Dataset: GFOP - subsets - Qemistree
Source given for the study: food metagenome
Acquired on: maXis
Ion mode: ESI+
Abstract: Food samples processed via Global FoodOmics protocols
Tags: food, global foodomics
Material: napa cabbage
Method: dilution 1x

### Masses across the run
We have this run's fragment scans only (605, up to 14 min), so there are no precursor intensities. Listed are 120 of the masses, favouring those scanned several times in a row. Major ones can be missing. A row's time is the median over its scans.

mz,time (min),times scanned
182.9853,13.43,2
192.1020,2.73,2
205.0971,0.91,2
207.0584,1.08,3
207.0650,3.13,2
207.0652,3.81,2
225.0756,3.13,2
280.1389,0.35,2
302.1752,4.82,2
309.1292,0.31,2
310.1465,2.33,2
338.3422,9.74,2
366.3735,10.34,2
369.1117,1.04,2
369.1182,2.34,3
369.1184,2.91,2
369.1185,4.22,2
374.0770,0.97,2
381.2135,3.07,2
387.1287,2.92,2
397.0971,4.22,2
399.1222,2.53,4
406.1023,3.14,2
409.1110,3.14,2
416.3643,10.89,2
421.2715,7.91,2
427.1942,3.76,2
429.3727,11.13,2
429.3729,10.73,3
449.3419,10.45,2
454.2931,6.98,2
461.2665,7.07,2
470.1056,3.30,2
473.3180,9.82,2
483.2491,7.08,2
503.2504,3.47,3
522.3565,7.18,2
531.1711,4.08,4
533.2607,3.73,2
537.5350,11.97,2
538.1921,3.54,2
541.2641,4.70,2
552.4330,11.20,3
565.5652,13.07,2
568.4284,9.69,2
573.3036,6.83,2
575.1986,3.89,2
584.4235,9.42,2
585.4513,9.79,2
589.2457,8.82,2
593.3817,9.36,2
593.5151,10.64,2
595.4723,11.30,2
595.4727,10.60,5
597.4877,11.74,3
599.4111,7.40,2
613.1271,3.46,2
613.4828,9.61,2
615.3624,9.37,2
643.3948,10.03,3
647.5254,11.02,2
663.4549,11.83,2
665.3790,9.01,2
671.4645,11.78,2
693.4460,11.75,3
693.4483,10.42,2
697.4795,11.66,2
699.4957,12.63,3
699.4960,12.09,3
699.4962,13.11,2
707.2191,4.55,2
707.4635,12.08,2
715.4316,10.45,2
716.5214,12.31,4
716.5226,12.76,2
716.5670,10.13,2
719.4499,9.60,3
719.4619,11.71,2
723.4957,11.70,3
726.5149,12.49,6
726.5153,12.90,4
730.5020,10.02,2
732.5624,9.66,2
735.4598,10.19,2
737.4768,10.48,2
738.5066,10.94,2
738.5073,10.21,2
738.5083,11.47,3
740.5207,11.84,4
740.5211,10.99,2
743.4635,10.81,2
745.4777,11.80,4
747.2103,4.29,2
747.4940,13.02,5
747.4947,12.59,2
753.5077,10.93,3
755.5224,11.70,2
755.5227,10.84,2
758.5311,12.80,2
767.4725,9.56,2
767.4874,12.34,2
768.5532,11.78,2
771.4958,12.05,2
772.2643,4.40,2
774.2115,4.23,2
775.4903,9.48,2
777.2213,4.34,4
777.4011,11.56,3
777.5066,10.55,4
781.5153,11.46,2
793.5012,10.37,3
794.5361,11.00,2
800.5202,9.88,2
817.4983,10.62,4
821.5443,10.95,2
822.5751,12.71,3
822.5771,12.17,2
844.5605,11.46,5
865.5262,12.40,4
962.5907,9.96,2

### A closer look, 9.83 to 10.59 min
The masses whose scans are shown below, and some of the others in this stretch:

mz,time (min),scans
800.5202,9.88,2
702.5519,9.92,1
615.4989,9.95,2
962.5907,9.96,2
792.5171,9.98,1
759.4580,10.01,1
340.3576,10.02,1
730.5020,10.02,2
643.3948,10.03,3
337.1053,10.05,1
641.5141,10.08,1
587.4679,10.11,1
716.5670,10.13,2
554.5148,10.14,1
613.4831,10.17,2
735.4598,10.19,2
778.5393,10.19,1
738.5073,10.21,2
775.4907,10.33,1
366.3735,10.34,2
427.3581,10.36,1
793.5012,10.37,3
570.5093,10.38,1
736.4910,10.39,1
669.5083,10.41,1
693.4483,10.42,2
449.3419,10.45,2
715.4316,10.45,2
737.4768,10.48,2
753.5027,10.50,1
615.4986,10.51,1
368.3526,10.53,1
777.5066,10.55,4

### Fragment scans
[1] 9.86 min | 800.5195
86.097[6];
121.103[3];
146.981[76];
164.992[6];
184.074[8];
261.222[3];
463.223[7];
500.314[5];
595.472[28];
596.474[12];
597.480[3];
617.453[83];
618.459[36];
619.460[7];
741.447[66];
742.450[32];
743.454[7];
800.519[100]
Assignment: C44H76NNaO8P+; most likely C44H76NO8P as [M+Na]+. No structure assigned. (p = 0.97). Class: Glycerophospholipids.
Fragment ions: 800.519 precursor; 741.447 C41H67NaO8P+ (loss of C3H9N); 595.472 C39H63O4+; 500.314 C26H47NO6P+; 164.992 C2H7NaO5P+; 146.981 C2H5NaO4P+; 86.097 C5H12N+

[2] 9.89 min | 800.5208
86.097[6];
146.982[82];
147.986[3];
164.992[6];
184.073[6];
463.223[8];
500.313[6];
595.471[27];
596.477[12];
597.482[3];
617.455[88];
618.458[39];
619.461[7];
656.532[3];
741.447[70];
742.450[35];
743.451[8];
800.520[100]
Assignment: C44H76NNaO8P+; most likely C44H76NO8P as [M+Na]+. No structure assigned. (p = 0.97). Class: Glycerophospholipids.
Fragment ions: 800.520 precursor; 741.447 C41H67NaO8P+ (loss of C3H9N); 500.313 C26H47NO6P+; 164.992 C2H7NaO5P+; 146.982 C2H5NaO4P+; 86.097 C5H12N+

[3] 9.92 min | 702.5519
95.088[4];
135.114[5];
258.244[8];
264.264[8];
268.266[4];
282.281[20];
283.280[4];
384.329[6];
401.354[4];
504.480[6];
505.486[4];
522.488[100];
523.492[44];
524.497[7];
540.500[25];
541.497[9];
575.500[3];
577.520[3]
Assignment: C39H76NO9+; most likely C39H75NO9 as [M+H]+. No structure assigned. This scan alone may not settle the call. (p = 0.89).
Fragment ions: 541.497 C37H65O2+; 540.500 C33H66NO4+; 522.488 C33H64NO3+

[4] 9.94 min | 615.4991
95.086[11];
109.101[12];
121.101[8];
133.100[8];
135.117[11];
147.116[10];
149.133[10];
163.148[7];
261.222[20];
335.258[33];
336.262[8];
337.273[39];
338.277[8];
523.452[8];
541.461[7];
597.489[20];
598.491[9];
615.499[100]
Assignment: Ion formula probably C39H67O5+.
Fragment ions: 615.499 precursor; 597.489 C39H65O4+ (loss of H2O); 541.461 C36H61O3+ (loss of C3H6O2); 523.452 C36H59O2+ (loss of C3H8O3); 337.273 C21H37O3+; 335.258 C21H35O3+; 261.222 C18H29O+; 163.148 C12H19+; 149.133 C11H17+; 147.116 C11H15+; 135.117 C10H15+; 133.100 C10H13+; 121.101 C9H13+; 109.101 C8H13+; 95.086 C7H11+

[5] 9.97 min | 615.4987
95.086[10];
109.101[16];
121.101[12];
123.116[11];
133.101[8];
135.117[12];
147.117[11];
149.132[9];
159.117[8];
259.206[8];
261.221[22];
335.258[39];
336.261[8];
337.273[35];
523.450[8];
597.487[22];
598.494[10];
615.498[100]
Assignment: Ion formula probably C39H67O5+.
Fragment ions: 615.498 precursor; 597.487 C39H65O4+ (loss of H2O); 523.450 C36H59O2+ (loss of C3H8O3); 337.273 C21H37O3+; 335.258 C21H35O3+; 261.221 C18H29O+; 259.206 C18H27O+; 159.117 C12H15+; 149.132 C11H17+; 147.117 C11H15+; 135.117 C10H15+; 133.101 C10H13+; 123.116 C9H15+; 121.101 C9H13+; 109.101 C8H13+; 95.086 C7H11+

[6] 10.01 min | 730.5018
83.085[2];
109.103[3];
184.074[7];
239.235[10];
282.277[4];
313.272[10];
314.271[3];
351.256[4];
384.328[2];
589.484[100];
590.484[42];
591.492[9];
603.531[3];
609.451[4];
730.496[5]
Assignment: The ion is C39H73NO9P+. (p = 0.94). Class: Glycerophospholipids.
Fragment ions: 730.496 precursor; 591.492 C37H68O3P+; 590.484 C37H67O3P+•; 589.484 C37H65O5+; 313.272 C19H37O3+; 184.074 C5H15NO4P+

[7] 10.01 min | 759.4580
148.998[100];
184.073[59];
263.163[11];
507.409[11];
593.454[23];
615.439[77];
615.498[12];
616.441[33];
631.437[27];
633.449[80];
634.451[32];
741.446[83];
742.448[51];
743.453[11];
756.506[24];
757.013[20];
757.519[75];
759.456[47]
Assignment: Neutral losses: H2O to 741.446. Tentative formulas, best first: C45H63N2O8+ 0.49.

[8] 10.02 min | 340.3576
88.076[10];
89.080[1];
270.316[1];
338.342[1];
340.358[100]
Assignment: C22H46NO+; most likely C22H45NO as [M+H]+. No structure assigned. (p = 0.98).
Possible structures for C22H45NO [M+H]+ (probability): 11% N-octadecylbutanamide, CCCCCCCCCCCCCCCCCCNC(=O)CCC; 6% 4-octadecylmorpholine, CCCCCCCCCCCCCCCCCCN1CCOCC1; 3% 2-methyl-N-octadecylpropanamide, CCCCCCCCCCCCCCCCCCNC(=O)C(C)C; 80% none of these
Fragment ions: 340.358 precursor; 270.316 C18H40N+ (loss of C4H6O); 88.076 C4H10NO+

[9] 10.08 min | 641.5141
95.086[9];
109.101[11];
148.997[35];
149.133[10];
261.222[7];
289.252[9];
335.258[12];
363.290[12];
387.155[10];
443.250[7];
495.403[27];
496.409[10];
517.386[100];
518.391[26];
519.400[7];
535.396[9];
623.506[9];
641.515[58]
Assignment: Ion formula probably C41H69O5+.
Fragment ions: 641.515 precursor; 623.506 C41H67O4+ (loss of H2O); 517.386 C32H53O5+; 495.403 C30H55O5+; 363.290 C23H39O3+; 335.258 C21H35O3+; 289.252 C20H33O+; 261.222 C18H29O+; 149.133 C11H17+; 109.101 C8H13+; 95.086 C7H11+

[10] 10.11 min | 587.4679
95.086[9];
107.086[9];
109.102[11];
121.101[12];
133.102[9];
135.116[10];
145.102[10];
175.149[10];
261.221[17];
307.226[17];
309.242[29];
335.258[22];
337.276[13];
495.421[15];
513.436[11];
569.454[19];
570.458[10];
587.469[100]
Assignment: The ion is C37H63O5+. (p = 0.98). Class: Glycerolipids.
Fragment ions: 587.469 precursor; 569.454 C37H61O4+ (loss of H2O); 495.421 C34H55O2+ (loss of C3H8O3); 335.258 C21H35O3+; 309.242 C19H33O3+; 307.226 C19H31O3+; 261.221 C18H29O+; 175.149 C13H19+; 145.102 C11H13+; 135.116 C10H15+; 121.101 C9H13+; 109.102 C8H13+; 107.086 C8H11+; 95.086 C7H11+

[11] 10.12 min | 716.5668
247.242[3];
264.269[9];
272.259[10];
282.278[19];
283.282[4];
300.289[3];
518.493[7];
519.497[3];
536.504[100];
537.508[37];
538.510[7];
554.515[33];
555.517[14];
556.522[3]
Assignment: C40H78NO9+; most likely C40H77NO9 as [M+H]+. No structure assigned. (p = 0.99). Class: Sphingolipids.
Fragment ions: 554.515 C34H68NO4+; 536.504 C34H66NO3+; 518.493 C34H64NO2+; 282.278 C18H36NO+; 272.259 C16H34NO2+; 264.269 C18H34N+

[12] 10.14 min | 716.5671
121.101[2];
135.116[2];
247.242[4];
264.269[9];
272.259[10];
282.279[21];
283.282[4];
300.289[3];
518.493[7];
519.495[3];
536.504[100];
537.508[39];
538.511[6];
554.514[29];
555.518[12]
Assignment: C40H78NO9+; most likely C40H77NO9 as [M+H]+. No structure assigned. (p = 0.99). Class: Sphingolipids.
Fragment ions: 554.514 C34H68NO4+; 536.504 C34H66NO3+; 518.493 C34H64NO2+; 282.279 C18H36NO+; 272.259 C16H34NO2+; 264.269 C18H34N+; 247.242 C18H31+

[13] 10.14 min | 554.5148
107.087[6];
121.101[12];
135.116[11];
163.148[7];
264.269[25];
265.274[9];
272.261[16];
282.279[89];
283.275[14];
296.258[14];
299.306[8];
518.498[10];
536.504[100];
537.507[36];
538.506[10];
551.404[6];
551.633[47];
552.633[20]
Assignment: C34H68NO4+; most likely C34H67NO4 as [M+H]+. No structure assigned. (p = 0.96). Class: Sphingolipids.
Fragment ions: 536.504 C34H66NO3+ (loss of H2O); 296.258 C18H34NO2+; 282.279 C18H36NO+; 264.269 C18H34N+; 163.148 C12H19+; 135.116 C10H15+; 121.101 C9H13+

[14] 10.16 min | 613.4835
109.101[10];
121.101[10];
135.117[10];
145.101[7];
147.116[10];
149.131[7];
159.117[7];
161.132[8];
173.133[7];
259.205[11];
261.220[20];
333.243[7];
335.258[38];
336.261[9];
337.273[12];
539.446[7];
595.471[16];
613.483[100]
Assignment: C39H65O5+; most likely C39H64O5 as [M+H]+. No structure assigned. (p = 0.95). Class: Glycerolipids.
Fragment ions: 613.483 precursor; 595.471 C39H63O4+ (loss of H2O); 539.446 C36H59O3+ (loss of C3H6O2); 337.273 C21H37O3+; 335.258 C21H35O3+; 333.243 C21H33O3+; 261.220 C18H29O+; 259.205 C18H27O+; 173.133 C13H17+; 161.132 C12H17+; 159.117 C12H15+; 147.116 C11H15+; 145.101 C11H13+; 135.117 C10H15+; 121.101 C9H13+; 109.101 C8H13+

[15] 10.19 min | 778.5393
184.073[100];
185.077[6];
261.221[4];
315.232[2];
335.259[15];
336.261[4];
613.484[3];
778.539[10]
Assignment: Lipid: PC 36:6 (C44H76NO8P, [M+H]+). Only the total of carbons and double bonds is known.
Fragment ions: 778.539 precursor; 335.259 C21H35O3+; 184.073 C5H15NO4P+

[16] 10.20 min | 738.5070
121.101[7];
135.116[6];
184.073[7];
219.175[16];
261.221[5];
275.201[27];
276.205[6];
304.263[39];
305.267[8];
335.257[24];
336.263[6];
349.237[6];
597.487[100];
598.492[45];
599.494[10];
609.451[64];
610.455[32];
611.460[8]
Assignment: The ion is C41H73NO8P+. (p = 0.99). Class: Glycerophospholipids.
Fragment ions: 597.487 C39H65O4+; 349.237 C21H33O4+; 335.257 C21H35O3+; 304.263 C20H34NO+; 275.201 C18H27O2+; 261.221 C18H29O+; 219.175 C15H23O+; 184.073 C5H15NO4P+; 135.116 C10H15+; 121.101 C9H13+

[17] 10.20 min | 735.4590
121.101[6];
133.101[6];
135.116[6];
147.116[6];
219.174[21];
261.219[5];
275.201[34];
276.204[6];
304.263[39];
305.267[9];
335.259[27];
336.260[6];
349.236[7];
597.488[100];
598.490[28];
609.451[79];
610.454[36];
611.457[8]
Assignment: Small ions: 147.116 C11H15+, 135.116 C10H15+, 133.101 C10H13+, 121.101 C9H13+.

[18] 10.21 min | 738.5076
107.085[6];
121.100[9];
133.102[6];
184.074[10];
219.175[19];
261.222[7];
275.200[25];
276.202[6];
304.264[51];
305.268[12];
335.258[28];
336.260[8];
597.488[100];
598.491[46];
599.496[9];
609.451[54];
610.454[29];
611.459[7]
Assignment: The ion is C41H73NO8P+. (p = 0.99). Class: Glycerophospholipids.
Fragment ions: 597.488 C39H65O4+; 335.258 C21H35O3+; 304.264 C20H34NO+; 275.200 C18H27O2+; 261.222 C18H29O+; 219.175 C15H23O+; 184.074 C5H15NO4P+; 133.102 C10H13+; 121.100 C9H13+; 107.085 C8H11+

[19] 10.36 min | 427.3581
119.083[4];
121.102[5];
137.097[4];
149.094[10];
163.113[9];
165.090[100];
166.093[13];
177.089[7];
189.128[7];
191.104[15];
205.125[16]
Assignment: Tentative formulas, best first: C29H47O2+ 0.48.

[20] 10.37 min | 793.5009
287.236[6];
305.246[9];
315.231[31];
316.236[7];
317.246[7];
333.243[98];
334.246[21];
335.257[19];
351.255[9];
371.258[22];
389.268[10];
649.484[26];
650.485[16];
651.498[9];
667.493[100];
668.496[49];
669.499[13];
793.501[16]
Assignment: Ion formula probably C44H74O10P+. (p = 0.51).
Fragment ions: 793.501 precursor; 649.484 C42H65O5+; 389.268 C24H37O4+; 371.258 C24H35O3+; 335.257 C21H35O3+; 333.243 C21H33O3+; 315.231 C21H31O2+; 305.246 C20H33O2+; 287.236 C20H31O+

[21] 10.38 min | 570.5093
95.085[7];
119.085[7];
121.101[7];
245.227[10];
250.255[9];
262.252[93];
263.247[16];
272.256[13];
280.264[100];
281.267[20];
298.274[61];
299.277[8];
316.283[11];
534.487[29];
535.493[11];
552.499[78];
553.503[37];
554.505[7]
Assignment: C34H68NO5+; most likely C34H67NO5 as [M+H]+. No structure assigned. (p = 0.99).
Fragment ions: 552.499 C34H66NO4+ (loss of H2O); 534.487 C34H64NO3+ (loss of 2 H2O); 298.274 C18H36NO2+; 280.264 C18H34NO+; 262.252 C18H32N+; 245.227 C18H29+; 121.101 C9H13+; 119.085 C9H11+; 95.085 C7H11+

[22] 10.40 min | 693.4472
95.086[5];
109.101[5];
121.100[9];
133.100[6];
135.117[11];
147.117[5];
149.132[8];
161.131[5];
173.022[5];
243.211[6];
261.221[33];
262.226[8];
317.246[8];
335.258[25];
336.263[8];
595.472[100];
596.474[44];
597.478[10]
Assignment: Probably PA 36:6, C39H65O8P, as [M+H]+. (p = 0.74).
Fragment ions: 595.472 C39H63O4+ (loss of H3PO4); 335.258 C21H35O3+; 261.221 C18H29O+; 243.211 C18H27+; 149.132 C11H17+; 147.117 C11H15+; 135.117 C10H15+; 133.100 C10H13+; 109.101 C8H13+; 95.086 C7H11+

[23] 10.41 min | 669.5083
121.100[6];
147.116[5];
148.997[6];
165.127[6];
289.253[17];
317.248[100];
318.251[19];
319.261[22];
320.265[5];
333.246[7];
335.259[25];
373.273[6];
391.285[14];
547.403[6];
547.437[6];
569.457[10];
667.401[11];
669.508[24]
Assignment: Ion formula probably C42H69O6+. (p = 0.59).
Fragment ions: 669.508 precursor; 569.457 C37H61O4+; 547.437 C34H59O5+; 391.285 C24H39O4+; 373.273 C24H37O3+; 335.259 C21H35O3+; 317.248 C21H33O2+; 289.253 C20H33O+; 165.127 C11H17O+; 147.116 C11H15+; 121.100 C9H13+

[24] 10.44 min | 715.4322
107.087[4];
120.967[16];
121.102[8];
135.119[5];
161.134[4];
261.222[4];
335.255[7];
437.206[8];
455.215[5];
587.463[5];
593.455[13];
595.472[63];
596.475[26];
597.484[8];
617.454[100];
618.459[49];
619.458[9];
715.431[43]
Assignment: Appears at about the same time as scan 22, and the two masses fit one molecule, C39H65O8P, as [M+H]+ there and [M+Na]+ here. So this ion is probably C39H65NaO8P+.
Fragment ions: 715.431 precursor; 617.454 C39H62NaO4+ (loss of H3PO4); 595.472 C37H64NaO4+; 593.455 C37H62NaO4+; 455.215 C21H37NaO7P+; 335.255 C19H36NaO3+; 121.102 C9H13+

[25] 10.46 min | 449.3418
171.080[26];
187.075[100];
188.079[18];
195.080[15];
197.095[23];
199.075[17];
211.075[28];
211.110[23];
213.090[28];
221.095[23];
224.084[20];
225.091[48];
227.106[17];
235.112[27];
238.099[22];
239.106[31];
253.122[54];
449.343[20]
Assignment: Ion formula probably C31H45O2+. (p = 0.88). Class: Prenol lipids.
Fragment ions: 449.343 precursor; 253.122 C17H17O2+; 239.106 C16H15O2+; 238.099 C16H14O2+•; 235.112 C17H15O+; 227.106 C15H15O2+; 225.091 C15H13O2+; 224.084 C15H12O2+•; 221.095 C16H13O+; 213.090 C14H13O2+; 211.075 C14H11O2+; 199.075 C13H11O2+; 197.095 C14H13O+; 195.080 C14H11O+; 187.075 C12H11O2+; 171.080 C12H11O+

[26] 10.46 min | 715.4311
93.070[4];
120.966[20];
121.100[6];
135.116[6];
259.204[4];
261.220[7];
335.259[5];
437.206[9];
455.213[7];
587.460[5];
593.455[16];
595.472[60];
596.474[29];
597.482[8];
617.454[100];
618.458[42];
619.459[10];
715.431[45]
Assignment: Appears at about the same time as scan 22, and together they fit one molecule, C39H65O8P, as [M+H]+ there and [M+Na]+ here. The ion is then C39H65NaO8P+.
Fragment ions: 715.431 precursor; 617.454 C39H62NaO4+ (loss of H3PO4); 593.455 C37H62NaO4+; 587.460 C37H64O3P+; 437.206 C21H35NaO6P+; 335.259 C21H35O3+; 261.220 C18H29O+; 259.204 C16H28NaO+; 135.116 C10H15+; 121.100 C9H13+; 93.070 C7H9+

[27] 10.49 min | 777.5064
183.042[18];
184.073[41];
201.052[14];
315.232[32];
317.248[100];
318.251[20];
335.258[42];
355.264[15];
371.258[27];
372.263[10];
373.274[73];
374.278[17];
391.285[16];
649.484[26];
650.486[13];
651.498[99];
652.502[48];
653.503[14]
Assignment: No confident match or formula.

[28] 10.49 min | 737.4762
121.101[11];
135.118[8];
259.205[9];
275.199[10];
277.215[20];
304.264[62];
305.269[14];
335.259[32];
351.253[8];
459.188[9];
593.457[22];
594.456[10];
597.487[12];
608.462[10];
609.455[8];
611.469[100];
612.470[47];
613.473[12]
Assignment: Small ions: 121.101 C9H13+.

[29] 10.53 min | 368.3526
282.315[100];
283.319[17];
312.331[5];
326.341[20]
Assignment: The ion is C23H46NO2+. (p = 0.99).
Fragment ions: 326.341 C21H44NO+ (loss of C2H2O); 282.315 C19H40N+ (loss of C4H6O2)

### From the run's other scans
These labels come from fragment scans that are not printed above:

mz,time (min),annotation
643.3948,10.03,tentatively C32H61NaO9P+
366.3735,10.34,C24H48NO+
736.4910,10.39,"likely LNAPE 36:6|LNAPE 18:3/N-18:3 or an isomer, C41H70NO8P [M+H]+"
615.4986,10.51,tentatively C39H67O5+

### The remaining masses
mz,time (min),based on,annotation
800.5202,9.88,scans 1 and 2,probably C44H76NO8P [M+Na]+
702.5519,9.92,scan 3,probably C39H75NO9 [M+H]+
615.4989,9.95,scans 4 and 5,tentatively C39H67O5+
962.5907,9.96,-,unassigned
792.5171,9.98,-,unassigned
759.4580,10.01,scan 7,unassigned
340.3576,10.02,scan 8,probably C22H45NO [M+H]+
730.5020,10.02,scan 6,C39H73NO9P+
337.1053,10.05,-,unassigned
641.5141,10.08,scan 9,tentatively C41H69O5+
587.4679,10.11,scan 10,C37H63O5+
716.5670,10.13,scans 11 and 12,probably C40H77NO9 [M+H]+
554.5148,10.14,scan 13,probably C34H67NO4 [M+H]+
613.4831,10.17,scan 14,probably C39H64O5 [M+H]+
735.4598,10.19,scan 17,unassigned
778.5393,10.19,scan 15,"PC 36:6, C44H76NO8P [M+H]+"
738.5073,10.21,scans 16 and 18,C41H73NO8P+
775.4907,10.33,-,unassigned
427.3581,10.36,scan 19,unassigned
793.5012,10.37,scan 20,tentatively C44H74O10P+
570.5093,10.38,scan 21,probably C34H67NO5 [M+H]+
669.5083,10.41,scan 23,tentatively C42H69O6+
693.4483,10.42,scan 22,"likely PA 36:6, C39H65O8P [M+H]+"
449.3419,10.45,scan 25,tentatively C31H45O2+
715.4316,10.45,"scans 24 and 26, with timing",probably [M+Na]+ of the molecule that gives 693.4483 (likely PA 36:6)
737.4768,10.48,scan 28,unassigned
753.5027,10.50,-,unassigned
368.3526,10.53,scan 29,C23H46NO2+
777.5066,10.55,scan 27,unassigned

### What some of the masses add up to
- At 10.42 min, 2 masses probably come from one molecule, likely PA 36:6 (C39H65O8P): 693.4483 [M+H]+ and 715.4316 [M+Na]+.